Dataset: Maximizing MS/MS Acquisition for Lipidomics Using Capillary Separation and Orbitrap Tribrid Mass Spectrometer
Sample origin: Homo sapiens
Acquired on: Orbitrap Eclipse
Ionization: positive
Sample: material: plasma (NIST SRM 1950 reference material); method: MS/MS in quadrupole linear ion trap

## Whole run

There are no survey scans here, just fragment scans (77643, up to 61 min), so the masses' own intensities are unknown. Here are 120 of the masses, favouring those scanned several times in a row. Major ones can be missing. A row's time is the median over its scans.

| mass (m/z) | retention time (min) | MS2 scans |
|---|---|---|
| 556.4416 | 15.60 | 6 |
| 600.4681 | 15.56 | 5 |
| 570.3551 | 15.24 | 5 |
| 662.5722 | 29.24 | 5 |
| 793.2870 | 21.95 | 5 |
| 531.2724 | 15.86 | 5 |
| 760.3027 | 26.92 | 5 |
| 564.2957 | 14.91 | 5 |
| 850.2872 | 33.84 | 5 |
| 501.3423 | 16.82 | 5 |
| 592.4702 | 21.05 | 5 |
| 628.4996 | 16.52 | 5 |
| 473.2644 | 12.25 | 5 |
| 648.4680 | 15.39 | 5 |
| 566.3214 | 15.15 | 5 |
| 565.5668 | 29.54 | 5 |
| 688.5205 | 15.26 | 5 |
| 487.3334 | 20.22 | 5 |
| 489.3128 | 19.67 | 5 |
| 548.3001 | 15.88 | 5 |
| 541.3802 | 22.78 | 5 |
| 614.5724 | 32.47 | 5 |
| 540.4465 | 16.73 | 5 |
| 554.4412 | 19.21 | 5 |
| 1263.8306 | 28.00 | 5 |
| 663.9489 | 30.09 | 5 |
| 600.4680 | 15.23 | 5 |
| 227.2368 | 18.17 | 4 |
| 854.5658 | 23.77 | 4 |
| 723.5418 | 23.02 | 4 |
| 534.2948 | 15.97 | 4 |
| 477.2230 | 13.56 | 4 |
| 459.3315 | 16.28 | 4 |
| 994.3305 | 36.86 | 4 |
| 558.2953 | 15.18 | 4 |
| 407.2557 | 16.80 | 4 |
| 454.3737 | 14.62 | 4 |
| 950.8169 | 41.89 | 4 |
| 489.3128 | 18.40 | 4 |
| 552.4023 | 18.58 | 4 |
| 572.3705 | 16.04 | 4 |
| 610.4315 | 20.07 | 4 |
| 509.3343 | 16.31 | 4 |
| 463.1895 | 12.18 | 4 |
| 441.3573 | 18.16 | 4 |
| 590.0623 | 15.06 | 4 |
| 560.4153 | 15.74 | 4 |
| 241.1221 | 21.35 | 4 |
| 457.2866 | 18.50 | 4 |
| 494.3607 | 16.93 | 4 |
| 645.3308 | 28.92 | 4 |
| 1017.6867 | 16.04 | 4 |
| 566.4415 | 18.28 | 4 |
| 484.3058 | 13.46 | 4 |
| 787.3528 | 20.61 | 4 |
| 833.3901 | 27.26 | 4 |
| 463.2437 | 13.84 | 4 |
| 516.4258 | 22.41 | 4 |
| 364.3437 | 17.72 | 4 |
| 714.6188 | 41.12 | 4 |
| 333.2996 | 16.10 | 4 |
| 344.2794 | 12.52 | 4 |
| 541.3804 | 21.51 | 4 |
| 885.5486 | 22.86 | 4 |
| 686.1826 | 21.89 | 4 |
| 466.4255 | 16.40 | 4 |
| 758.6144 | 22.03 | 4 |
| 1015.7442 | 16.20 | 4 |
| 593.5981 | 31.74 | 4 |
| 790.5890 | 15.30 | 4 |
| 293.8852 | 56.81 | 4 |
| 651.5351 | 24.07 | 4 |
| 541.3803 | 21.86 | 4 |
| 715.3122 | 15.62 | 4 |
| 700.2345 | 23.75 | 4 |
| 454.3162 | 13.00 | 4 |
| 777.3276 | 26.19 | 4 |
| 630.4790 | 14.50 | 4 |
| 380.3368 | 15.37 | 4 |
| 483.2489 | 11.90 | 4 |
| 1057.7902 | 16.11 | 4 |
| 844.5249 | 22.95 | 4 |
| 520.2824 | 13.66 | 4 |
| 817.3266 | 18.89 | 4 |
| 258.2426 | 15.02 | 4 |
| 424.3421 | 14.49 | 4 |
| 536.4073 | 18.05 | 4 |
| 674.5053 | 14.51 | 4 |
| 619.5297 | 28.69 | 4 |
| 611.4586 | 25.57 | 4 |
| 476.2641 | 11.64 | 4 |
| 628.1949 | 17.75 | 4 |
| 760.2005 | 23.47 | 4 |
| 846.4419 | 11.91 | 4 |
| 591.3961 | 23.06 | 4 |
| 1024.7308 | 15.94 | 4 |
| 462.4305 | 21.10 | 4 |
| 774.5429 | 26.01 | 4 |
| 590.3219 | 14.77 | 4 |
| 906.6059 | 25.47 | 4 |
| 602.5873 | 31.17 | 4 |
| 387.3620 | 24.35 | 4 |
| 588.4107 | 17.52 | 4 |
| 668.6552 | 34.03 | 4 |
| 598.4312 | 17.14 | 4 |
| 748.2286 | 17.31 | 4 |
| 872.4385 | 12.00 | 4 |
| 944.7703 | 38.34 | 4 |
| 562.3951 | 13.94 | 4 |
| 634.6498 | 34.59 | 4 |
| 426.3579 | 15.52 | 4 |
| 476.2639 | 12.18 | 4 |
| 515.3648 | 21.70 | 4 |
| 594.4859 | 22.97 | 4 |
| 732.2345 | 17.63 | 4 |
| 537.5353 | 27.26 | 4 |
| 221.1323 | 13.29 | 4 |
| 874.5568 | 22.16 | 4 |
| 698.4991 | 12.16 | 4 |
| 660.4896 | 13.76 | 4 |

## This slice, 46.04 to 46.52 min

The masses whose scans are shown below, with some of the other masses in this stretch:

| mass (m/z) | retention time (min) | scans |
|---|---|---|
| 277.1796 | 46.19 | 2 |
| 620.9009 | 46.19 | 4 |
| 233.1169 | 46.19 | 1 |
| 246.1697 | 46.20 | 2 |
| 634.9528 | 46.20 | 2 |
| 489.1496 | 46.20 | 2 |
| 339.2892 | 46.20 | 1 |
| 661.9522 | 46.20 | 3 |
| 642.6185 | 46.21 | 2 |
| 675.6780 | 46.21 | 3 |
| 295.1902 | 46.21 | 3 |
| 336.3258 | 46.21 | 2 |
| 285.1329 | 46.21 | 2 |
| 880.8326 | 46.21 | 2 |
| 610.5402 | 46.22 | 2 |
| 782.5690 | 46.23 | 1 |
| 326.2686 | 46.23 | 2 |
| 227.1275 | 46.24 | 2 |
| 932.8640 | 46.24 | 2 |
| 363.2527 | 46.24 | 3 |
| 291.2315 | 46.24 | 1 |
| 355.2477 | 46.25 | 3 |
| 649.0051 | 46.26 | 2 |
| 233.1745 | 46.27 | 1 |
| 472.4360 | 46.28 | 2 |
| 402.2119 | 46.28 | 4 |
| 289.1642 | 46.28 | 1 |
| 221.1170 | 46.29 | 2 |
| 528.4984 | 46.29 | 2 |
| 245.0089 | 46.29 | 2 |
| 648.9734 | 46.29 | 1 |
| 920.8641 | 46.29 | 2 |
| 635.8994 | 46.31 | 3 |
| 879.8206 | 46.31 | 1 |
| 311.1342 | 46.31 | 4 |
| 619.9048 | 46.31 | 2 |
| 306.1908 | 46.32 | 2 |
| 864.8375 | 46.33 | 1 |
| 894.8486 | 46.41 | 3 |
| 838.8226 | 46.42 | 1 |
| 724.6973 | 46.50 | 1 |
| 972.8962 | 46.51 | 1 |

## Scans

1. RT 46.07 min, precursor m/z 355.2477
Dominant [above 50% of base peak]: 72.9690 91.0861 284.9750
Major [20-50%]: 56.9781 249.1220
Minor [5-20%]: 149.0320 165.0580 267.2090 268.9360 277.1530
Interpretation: Reads as siloxane background ion. A better scan would help confirm this.

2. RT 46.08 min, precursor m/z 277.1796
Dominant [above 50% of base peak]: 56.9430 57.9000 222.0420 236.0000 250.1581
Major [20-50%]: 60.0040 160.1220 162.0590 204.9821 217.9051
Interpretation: Not annotated.

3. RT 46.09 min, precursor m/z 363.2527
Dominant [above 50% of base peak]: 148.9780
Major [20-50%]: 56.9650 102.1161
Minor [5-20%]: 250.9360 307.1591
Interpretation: Composition C22H35O4+; not identified further. A better scan would help confirm this. Some main peaks are unassigned, so the spectrum may be mixed.

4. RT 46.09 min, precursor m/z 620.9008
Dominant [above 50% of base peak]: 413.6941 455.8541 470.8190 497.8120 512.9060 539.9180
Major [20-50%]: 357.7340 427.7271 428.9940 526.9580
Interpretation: Reads as inorganic or metal-containing ion.

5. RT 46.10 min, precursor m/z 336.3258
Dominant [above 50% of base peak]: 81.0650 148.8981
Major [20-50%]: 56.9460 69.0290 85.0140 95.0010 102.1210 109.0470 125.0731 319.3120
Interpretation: No confident match or formula.

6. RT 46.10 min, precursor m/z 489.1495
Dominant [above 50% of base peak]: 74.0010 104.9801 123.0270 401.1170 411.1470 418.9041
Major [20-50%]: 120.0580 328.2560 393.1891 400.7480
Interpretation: No annotation.

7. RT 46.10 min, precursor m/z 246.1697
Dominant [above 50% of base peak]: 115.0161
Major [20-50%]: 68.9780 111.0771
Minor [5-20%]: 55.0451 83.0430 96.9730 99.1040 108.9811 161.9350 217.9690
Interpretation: Tentative composition C12H24NO4+. Some main peaks are unassigned, so the spectrum may be mixed.

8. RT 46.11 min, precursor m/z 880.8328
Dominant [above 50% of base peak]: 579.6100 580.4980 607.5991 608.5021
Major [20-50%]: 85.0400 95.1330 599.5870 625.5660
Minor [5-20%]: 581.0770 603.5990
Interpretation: Tentative composition C55H110NO6+. Some main peaks are unassigned, so the spectrum may be mixed.

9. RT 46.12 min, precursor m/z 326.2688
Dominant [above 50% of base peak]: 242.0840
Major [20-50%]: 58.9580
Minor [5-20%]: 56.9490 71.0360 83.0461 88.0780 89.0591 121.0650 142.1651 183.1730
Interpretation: Tentative composition C19H36NO3+. Some main peaks are unassigned, so the spectrum may be mixed.

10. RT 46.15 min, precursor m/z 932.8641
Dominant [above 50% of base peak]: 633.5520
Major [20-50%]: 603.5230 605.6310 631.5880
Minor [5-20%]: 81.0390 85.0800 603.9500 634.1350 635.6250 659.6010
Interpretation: Tentative composition C59H114NO6+. Some main peaks are unassigned, so the spectrum may be mixed.

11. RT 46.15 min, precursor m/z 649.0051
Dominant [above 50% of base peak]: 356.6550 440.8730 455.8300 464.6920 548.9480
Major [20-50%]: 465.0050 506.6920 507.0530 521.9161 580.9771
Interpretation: Reads as inorganic or metal-containing ion.

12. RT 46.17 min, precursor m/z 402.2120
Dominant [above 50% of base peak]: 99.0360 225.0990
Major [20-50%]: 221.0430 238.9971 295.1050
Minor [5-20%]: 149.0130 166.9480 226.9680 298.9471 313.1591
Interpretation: Reads as siloxane background ion. A better scan would help confirm this.

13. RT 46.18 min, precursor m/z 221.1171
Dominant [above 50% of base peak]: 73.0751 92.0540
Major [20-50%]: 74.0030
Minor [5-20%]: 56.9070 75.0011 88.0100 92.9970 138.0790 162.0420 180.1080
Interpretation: Losses from the precursor: C3H9N to 162.0420.

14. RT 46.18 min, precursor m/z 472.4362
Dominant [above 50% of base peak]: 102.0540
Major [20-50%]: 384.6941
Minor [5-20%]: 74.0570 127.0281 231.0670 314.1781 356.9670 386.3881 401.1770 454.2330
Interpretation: Tentative composition C28H58NO4+.

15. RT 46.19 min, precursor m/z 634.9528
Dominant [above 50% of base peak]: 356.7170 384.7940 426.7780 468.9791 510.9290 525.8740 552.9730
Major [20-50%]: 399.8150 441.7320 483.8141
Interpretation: Reads as inorganic or metal-containing ion.

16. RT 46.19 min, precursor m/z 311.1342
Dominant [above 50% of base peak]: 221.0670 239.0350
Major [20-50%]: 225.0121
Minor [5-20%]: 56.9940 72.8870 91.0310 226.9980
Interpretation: Reads as siloxane background ion. A better scan would help confirm this.

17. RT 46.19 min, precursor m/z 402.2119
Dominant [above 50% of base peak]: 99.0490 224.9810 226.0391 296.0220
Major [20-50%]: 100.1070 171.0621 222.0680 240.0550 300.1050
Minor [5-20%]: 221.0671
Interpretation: Reads as siloxane background ion. A better scan would help confirm this.

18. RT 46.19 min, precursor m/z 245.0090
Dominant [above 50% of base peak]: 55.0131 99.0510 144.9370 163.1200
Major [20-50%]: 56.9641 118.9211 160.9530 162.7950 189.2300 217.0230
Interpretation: No confident match or formula.

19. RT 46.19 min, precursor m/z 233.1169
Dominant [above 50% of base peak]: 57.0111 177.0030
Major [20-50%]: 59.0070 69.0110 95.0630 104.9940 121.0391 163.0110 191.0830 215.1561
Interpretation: No annotation.

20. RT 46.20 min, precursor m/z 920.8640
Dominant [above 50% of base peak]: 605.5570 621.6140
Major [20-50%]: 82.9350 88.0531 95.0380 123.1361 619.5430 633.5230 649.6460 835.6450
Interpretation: Tentative composition C58H114NO6+.

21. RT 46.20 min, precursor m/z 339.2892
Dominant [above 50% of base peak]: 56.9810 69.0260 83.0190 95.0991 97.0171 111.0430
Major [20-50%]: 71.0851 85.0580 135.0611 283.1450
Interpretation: Tentative composition C21H39O3+. A better scan would help confirm this. Some main peaks are unassigned, so the spectrum may be mixed.

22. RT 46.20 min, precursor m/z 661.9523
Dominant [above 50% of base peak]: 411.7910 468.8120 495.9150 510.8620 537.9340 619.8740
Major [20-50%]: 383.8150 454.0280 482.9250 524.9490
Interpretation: Reads as inorganic or metal-containing ion.

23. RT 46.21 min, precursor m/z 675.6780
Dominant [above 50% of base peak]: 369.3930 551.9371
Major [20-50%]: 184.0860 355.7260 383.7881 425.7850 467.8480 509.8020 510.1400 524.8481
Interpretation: Reads as inorganic or metal-containing ion. A better scan would help confirm this.

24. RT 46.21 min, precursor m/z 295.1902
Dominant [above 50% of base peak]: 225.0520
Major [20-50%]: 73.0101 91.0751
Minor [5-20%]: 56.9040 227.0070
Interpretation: Reads as siloxane background ion. A better scan would help confirm this.

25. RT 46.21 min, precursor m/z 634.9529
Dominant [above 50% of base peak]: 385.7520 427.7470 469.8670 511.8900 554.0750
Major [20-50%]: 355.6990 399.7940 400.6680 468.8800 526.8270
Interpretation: Reads as inorganic or metal-containing ion.

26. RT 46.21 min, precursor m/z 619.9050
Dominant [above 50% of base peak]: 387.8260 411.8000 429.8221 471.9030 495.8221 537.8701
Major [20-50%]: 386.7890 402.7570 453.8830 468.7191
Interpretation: Reads as inorganic or metal-containing ion.

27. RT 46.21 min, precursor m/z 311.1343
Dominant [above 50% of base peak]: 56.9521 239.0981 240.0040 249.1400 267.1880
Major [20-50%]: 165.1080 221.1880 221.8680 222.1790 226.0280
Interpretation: Reads as siloxane background ion. A better scan would help confirm this.

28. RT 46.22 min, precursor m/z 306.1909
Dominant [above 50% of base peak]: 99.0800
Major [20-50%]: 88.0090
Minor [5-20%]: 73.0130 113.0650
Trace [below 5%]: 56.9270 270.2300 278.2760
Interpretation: Tentative composition C14H28NO6+.
Assigned peaks:
- 99.0800 C6H11O+

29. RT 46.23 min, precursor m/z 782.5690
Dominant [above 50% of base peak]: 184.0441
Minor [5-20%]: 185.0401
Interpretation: Tentative composition C44H81NO8P+.

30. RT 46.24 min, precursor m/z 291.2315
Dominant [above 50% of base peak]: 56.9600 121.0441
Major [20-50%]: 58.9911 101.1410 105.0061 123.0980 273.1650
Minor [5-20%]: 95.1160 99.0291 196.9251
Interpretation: Unknown.

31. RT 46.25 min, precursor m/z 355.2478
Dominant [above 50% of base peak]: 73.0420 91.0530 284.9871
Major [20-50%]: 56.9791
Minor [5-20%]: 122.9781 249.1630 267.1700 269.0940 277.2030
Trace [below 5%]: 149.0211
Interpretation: Reads as siloxane background ion. A better scan would help confirm this.

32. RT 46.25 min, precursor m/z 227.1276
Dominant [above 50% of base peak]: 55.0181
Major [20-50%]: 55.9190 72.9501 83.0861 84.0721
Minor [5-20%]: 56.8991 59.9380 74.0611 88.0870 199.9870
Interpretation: Tentative composition C12H19O4+.
Assigned peaks:
- 83.0861 C6H11+
- 55.0181 C3H3O+

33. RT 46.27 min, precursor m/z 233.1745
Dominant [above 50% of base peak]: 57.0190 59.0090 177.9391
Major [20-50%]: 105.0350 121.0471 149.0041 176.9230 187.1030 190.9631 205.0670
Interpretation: Unassigned.

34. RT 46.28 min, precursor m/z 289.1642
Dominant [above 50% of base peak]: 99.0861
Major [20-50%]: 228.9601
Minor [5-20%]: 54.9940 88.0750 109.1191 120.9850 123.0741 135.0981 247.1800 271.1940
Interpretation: Unassigned.

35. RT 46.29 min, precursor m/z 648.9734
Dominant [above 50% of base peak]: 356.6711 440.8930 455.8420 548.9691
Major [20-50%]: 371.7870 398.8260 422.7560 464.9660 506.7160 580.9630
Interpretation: Reads as inorganic or metal-containing ion.

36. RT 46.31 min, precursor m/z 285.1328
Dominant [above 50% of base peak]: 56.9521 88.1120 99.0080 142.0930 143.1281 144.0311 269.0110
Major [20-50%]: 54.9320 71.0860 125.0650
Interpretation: Unassigned.

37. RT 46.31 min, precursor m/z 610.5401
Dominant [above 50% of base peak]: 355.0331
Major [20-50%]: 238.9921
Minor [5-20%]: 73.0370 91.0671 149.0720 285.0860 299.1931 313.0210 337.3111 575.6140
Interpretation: Tentative composition C37H72NO5+. Some main peaks are unassigned, so the spectrum may be mixed.

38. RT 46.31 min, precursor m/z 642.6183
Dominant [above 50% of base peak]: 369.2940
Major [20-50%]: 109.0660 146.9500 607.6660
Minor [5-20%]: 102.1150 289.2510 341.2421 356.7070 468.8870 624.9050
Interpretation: Tentative composition C43H80NO2+. Some main peaks are unassigned, so the spectrum may be mixed.

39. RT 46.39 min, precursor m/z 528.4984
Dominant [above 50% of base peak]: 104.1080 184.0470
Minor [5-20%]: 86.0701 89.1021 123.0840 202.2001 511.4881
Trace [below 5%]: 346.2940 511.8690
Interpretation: Tentative composition C32H66NO4+. Some main peaks are unassigned, so the spectrum may be mixed.

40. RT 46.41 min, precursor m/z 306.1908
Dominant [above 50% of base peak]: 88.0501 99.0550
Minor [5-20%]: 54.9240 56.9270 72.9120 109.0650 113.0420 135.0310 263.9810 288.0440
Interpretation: No annotation.

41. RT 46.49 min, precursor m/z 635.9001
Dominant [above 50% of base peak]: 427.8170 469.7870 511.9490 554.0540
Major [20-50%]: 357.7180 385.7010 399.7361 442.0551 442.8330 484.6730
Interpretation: Reads as inorganic or metal-containing ion.

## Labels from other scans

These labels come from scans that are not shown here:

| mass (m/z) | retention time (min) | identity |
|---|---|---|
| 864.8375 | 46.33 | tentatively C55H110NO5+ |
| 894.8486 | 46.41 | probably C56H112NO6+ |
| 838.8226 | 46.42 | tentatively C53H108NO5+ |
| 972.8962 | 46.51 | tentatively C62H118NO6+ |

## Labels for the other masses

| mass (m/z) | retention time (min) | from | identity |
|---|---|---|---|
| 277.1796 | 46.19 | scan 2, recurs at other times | no label (perhaps background, or a peak's tail) |
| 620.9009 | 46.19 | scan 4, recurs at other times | probably an inorganic or metal-containing ion (perhaps background, or a peak's tail) |
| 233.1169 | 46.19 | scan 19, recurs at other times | no label (perhaps background, or a peak's tail) |
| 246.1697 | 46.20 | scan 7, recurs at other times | tentatively C12H24NO4+ (the spectrum may be mixed) (perhaps background, or a peak's tail) |
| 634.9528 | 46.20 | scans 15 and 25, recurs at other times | probably an inorganic or metal-containing ion (perhaps background, or a peak's tail) |
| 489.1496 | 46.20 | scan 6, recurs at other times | no label (perhaps background, or a peak's tail) |
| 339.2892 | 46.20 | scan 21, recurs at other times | tentatively C21H39O3+ (the spectrum may be mixed) (perhaps background, or a peak's tail) |
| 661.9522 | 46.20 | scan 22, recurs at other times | probably an inorganic or metal-containing ion (perhaps background, or a peak's tail) |
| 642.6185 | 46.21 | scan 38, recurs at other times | tentatively C43H80NO2+ (the spectrum may be mixed) (perhaps background, or a peak's tail) |
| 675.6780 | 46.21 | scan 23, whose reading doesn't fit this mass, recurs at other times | no label (perhaps background, or a peak's tail) |
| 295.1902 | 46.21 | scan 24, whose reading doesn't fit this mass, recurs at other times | no label (perhaps background, or a peak's tail) |
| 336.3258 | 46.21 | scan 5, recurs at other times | no label (perhaps background, or a peak's tail) |
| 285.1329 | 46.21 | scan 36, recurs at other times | no label (perhaps background, or a peak's tail) |
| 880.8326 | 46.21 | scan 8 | tentatively C55H110NO6+ (the spectrum may be mixed) |
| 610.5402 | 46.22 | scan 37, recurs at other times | tentatively C37H72NO5+ (the spectrum may be mixed) (perhaps background, or a peak's tail) |
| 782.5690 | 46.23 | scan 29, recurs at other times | tentatively C44H81NO8P+ (perhaps background, or a peak's tail) |
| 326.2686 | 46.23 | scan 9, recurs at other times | tentatively C19H36NO3+ (the spectrum may be mixed) (perhaps background, or a peak's tail) |
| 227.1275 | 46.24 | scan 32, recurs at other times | tentatively C12H19O4+ (perhaps background, or a peak's tail) |
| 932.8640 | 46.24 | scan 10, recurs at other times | tentatively C59H114NO6+ (the spectrum may be mixed) (perhaps background, or a peak's tail) |
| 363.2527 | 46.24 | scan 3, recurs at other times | probably C22H35O4+ (the spectrum may be mixed) (perhaps background, or a peak's tail) |
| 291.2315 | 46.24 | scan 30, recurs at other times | no label (perhaps background, or a peak's tail) |
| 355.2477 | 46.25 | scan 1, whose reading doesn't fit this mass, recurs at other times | no label (perhaps background, or a peak's tail) |
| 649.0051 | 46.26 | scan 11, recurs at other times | probably an inorganic or metal-containing ion (perhaps background, or a peak's tail) |
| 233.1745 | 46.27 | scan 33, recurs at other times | no label (perhaps background, or a peak's tail) |
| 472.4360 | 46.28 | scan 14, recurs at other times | tentatively C28H58NO4+ (perhaps background, or a peak's tail) |
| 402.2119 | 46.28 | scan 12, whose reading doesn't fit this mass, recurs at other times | no label (perhaps background, or a peak's tail) |
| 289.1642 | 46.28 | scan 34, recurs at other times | no label (perhaps background, or a peak's tail) |
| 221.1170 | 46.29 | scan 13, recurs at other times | no label (perhaps background, or a peak's tail) |
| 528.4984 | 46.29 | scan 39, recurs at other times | tentatively C32H66NO4+ (the spectrum may be mixed) (perhaps background, or a peak's tail) |
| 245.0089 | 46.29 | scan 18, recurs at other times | no label (perhaps background, or a peak's tail) |
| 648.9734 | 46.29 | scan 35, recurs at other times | probably an inorganic or metal-containing ion (perhaps background, or a peak's tail) |
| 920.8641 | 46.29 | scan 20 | tentatively C58H114NO6+ |
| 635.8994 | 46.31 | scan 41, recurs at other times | probably an inorganic or metal-containing ion (perhaps background, or a peak's tail) |
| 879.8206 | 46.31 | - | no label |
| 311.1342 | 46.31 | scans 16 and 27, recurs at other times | probably a siloxane background ion (perhaps background, or a peak's tail) |
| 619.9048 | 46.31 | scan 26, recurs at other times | probably an inorganic or metal-containing ion (perhaps background, or a peak's tail) |
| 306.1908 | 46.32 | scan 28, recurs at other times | tentatively C14H28NO6+ (perhaps background, or a peak's tail) |
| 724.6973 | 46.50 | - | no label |